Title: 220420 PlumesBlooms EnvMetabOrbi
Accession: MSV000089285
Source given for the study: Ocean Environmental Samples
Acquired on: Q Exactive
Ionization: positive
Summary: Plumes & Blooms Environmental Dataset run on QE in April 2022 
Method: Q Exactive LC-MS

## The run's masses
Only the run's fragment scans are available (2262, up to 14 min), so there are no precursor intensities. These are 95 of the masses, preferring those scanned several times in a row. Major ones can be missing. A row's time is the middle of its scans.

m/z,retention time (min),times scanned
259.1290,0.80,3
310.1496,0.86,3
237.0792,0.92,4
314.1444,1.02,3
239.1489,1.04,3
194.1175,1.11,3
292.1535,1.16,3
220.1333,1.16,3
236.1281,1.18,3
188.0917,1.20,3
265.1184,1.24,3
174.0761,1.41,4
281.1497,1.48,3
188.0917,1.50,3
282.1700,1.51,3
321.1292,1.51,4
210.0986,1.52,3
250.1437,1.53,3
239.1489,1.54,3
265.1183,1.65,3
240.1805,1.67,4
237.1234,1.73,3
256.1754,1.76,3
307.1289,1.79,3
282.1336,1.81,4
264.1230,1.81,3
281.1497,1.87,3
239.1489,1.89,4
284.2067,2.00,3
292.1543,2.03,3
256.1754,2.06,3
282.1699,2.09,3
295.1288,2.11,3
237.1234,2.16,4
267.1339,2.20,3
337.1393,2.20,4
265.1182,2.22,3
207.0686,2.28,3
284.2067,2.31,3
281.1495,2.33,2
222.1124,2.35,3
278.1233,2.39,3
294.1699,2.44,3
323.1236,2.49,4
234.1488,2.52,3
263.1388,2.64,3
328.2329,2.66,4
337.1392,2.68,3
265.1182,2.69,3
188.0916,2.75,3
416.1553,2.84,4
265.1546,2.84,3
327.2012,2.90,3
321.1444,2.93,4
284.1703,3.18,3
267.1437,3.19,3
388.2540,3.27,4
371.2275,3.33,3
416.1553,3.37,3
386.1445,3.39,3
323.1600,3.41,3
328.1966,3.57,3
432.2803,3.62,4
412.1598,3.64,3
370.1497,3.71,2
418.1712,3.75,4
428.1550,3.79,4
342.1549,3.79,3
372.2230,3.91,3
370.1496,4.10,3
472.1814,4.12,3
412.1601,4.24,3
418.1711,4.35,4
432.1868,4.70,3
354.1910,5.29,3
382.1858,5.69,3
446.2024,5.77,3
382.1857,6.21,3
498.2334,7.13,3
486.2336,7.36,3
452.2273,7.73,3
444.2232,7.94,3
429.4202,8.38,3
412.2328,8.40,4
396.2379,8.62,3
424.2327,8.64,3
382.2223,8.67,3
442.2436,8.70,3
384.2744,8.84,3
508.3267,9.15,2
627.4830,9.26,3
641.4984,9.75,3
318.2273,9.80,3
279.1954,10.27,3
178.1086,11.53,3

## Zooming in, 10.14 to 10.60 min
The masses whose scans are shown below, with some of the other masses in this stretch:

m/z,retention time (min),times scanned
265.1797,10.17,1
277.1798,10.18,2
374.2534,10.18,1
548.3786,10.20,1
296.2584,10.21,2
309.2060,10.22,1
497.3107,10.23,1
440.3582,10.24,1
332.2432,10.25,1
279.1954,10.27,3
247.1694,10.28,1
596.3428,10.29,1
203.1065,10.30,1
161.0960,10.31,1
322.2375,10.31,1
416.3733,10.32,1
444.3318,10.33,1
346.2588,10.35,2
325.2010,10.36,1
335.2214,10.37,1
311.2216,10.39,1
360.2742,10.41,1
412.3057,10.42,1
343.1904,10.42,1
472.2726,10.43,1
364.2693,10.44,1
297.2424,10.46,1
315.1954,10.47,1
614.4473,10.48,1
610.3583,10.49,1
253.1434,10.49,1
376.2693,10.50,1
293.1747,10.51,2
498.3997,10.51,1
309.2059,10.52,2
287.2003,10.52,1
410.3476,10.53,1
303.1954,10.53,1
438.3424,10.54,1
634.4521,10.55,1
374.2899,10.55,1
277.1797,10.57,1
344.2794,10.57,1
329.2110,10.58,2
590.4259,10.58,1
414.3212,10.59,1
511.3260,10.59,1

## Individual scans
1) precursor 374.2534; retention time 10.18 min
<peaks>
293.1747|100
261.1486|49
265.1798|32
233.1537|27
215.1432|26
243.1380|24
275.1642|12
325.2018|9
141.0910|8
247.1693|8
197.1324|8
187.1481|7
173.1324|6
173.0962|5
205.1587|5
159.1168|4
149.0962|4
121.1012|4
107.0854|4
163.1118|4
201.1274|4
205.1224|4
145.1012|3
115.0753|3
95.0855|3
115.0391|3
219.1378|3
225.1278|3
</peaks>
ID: Fragments: 293.1747 C17H25O4+, 261.1486 C16H21O3+. Likely formula C19H32O6 ([M+NH4]+, ion C19H36NO6+).

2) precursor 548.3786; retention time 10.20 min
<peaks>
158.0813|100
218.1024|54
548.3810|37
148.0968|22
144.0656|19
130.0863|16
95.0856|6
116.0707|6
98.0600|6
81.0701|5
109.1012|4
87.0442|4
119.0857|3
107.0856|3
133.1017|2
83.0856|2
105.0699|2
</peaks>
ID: Tentative formulas, best first: C28H54NO9+, score 0.72. If C28H54NO9+: peaks explained: 218.1024 C9H16NO5+, 158.0813 C7H12NO3+, 95.0856 C7H11+. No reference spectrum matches.

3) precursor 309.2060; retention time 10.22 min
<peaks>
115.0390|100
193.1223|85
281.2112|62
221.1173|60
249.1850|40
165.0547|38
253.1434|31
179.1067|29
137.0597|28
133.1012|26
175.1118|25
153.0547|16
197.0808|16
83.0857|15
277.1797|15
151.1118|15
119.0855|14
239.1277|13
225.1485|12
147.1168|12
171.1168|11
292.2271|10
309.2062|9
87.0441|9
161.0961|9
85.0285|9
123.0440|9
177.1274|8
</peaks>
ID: Fragment formulas: 281.2112 C17H29O3+, 221.1173 C13H17O3+, 193.1223 C12H17O2+, 115.0390 C5H7O3+. The ion is C18H29O4+.

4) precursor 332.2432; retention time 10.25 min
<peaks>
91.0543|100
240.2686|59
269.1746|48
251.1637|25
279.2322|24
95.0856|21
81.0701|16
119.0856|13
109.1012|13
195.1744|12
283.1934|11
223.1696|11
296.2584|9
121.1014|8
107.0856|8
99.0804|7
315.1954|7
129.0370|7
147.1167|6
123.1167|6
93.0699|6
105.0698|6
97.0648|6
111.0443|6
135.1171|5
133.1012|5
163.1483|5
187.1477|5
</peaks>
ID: Peaks explained: 269.1746 C15H25O4+, 251.1637 C15H23O3+, 95.0856 C7H11+, 91.0543 C7H7+. The ion is C17H34NO5+.

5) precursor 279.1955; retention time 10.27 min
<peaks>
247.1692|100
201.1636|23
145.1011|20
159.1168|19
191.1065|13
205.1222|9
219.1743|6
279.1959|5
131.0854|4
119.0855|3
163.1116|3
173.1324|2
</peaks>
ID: Peaks explained: 247.1692 C16H23O2+, 205.1222 C13H17O2+, 201.1636 C15H21+, 191.1065 C12H15O2+, 159.1168 C12H15+, 145.1011 C11H13+. The ion is C17H27O3+.

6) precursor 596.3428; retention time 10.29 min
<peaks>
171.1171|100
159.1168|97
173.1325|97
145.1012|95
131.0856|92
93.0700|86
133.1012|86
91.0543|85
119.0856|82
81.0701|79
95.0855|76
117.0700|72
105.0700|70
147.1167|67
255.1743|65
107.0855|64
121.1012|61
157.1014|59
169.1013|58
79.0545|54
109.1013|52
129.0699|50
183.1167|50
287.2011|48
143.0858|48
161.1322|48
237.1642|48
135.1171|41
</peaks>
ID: Likely formula C31H46O10 ([M+NH4]+, ion C31H50NO10+).

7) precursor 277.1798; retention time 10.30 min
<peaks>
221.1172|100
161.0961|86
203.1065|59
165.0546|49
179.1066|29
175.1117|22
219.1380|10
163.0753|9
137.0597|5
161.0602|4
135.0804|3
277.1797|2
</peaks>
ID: The ion is C17H25O3+.

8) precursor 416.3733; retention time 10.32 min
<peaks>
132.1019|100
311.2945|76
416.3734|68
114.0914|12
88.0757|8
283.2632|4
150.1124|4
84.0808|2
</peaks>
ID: Fragment formulas: 311.2945 C20H39O2+, 132.1019 C6H14NO2+, 114.0914 C6H12NO+, 88.0757 C4H10NO+. The ion is C24H50NO4+.

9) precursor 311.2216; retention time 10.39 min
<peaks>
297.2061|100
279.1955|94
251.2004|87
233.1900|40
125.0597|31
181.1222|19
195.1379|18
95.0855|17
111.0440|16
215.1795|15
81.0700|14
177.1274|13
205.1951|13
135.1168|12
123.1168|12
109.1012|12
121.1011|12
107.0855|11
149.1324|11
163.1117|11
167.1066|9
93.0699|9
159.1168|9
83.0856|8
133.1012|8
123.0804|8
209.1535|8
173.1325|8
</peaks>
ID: Fragment formulas: 297.2061 C17H29O4+, 279.1955 C17H27O3+, 251.2004 C16H27O2+, 233.1900 C16H25O+, 181.1222 C11H17O2+, 125.0597 C7H9O2+. The ion is C18H31O4+.

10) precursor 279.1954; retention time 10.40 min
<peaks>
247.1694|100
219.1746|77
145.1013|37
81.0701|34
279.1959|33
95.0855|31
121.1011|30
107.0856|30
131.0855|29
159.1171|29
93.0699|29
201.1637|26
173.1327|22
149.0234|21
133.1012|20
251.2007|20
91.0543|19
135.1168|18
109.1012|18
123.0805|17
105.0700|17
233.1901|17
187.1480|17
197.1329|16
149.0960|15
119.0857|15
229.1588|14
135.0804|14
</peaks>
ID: Assigned product ions: 247.1694 C16H23O2+, 219.1746 C15H23O+. The ion is C17H27O3+.

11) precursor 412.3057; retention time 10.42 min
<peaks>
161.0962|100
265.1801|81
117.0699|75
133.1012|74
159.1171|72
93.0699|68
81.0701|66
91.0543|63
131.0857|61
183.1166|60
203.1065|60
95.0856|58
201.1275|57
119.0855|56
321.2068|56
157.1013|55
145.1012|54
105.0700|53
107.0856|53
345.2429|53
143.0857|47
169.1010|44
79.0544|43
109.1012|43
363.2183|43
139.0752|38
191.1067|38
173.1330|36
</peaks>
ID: Peaks explained: 265.1801 C16H25O3+, 161.0962 C11H13O+, 133.1012 C10H13+, 117.0699 C9H9+. The ion is C23H42NO5+.

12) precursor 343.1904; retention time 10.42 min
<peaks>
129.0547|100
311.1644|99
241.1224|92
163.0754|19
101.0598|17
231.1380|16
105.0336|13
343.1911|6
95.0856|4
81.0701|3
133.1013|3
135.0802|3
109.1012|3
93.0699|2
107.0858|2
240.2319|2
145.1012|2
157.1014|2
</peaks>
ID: Assigned product ions: 311.1644 C20H23O3+, 241.1224 C16H17O2+, 163.0754 C10H11O2+, 129.0547 C6H9O3+. The ion is C21H27O4+.

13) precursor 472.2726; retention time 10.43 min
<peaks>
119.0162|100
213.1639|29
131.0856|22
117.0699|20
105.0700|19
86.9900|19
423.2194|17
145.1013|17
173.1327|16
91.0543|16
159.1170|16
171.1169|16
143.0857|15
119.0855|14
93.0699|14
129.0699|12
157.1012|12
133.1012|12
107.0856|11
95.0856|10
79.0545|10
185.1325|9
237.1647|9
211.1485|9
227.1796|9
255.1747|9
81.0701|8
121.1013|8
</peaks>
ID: Fragments: 213.1639 C16H21+, 131.0856 C10H11+, 119.0162 C4H7O2S+, 117.0699 C9H9+, 105.0700 C8H9+, 86.9900 C3H3OS+. The ion is C24H42NO6S+.

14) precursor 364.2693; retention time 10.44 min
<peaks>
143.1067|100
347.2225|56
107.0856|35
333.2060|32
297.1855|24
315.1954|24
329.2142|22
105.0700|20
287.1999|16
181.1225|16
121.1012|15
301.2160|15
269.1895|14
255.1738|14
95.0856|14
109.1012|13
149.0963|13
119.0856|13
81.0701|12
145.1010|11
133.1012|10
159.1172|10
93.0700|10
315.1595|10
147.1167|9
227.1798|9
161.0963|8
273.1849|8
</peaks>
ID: Likely formula C18H34O6 ([M+NH4]+, ion C18H38NO6+).

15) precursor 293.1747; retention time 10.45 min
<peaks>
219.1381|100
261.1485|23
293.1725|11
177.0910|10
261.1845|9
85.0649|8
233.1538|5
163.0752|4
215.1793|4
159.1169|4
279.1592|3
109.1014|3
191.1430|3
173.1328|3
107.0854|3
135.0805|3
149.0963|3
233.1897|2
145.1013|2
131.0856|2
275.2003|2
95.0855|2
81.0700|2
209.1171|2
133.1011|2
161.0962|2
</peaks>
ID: Assigned product ions: 261.1485 C16H21O3+, 219.1381 C14H19O2+, 177.0910 C11H13O2+. The ion is C17H25O4+.

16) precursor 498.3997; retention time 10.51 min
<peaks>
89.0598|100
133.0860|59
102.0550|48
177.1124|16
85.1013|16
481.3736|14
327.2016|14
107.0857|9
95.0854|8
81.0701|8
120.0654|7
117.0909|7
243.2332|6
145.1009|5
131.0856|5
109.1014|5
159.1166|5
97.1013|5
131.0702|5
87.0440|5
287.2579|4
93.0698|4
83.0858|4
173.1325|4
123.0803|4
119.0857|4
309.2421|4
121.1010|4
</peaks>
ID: The ion is C25H56NO8+.

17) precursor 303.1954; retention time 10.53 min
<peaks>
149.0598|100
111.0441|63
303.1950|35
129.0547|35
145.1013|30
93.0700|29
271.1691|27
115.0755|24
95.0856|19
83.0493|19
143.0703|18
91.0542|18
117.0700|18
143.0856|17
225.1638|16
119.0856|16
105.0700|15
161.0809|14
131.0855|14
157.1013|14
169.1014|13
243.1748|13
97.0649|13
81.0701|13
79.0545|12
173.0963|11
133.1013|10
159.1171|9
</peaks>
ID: Assigned ions: 149.0598 C9H9O2+, 129.0547 C6H9O3+, 111.0441 C6H7O2+. The ion is C19H27O3+.

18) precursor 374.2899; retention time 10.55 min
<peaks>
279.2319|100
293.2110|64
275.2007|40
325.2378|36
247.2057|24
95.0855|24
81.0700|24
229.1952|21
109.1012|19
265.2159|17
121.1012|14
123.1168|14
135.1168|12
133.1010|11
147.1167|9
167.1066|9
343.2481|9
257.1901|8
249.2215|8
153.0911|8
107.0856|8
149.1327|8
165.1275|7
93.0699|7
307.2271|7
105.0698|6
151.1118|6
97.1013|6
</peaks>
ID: Assigned product ions: 293.2110 C18H29O3+, 279.2319 C18H31O2+, 275.2007 C18H27O2+. The ion is C20H40NO5+.

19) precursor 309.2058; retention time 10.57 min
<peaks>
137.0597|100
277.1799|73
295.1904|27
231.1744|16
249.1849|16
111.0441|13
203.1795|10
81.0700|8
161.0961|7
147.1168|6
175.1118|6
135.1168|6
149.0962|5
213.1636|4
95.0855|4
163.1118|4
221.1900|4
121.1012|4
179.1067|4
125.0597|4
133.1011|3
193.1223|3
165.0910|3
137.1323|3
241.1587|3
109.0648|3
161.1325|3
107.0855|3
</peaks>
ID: Precursor loses CH4O to 277.1799, C2H4O2 to 249.1849. Assigned ions: 295.1904 C17H27O4+, 277.1799 C17H25O3+, 231.1744 C16H23O+, 137.0597 C8H9O2+. Likely formula C18H28O4 ([M+H]+, ion C18H29O4+).

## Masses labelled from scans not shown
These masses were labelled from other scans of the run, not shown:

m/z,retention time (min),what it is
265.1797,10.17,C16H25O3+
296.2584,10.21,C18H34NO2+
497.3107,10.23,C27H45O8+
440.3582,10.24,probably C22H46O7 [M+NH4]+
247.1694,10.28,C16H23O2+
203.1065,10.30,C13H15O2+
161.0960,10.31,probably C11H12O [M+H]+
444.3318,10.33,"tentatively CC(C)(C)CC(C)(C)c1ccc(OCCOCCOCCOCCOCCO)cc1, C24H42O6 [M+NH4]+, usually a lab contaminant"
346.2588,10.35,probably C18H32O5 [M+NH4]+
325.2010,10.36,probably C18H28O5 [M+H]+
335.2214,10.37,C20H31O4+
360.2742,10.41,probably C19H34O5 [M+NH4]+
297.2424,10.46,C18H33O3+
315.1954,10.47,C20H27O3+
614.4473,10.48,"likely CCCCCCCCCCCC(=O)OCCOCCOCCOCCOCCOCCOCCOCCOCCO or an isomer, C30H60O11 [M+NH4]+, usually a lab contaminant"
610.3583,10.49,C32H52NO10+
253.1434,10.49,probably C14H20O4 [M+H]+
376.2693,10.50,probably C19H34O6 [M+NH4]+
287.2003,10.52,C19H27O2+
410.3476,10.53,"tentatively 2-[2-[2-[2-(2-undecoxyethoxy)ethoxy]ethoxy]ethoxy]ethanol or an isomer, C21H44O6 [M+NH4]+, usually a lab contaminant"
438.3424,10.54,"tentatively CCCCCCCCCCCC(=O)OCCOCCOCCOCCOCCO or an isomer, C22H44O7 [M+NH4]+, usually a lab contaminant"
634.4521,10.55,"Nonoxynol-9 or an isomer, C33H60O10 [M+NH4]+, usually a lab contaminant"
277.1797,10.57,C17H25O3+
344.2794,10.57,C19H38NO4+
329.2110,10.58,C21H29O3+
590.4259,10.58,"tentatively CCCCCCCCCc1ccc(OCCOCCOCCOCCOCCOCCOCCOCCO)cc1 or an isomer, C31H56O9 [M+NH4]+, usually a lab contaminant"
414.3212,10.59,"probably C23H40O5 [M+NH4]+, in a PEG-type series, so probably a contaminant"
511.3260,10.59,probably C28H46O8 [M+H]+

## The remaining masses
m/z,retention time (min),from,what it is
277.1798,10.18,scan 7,C17H25O3+
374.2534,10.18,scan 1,probably C19H32O6 [M+NH4]+
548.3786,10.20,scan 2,unassigned
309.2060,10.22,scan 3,C18H29O4+
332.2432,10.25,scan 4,C17H34NO5+
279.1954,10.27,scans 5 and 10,C17H27O3+
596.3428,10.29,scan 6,probably C31H46O10 [M+NH4]+
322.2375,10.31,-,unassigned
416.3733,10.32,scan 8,C24H50NO4+
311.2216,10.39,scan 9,C18H31O4+
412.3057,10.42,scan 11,C23H42NO5+
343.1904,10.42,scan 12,C21H27O4+
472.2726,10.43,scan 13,C24H42NO6S+
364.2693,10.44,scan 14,probably C18H34O6 [M+NH4]+
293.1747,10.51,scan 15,C17H25O4+
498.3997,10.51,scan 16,C25H56NO8+
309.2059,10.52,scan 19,probably C18H28O4 [M+H]+
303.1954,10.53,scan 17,C19H27O3+
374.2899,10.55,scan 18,C20H40NO5+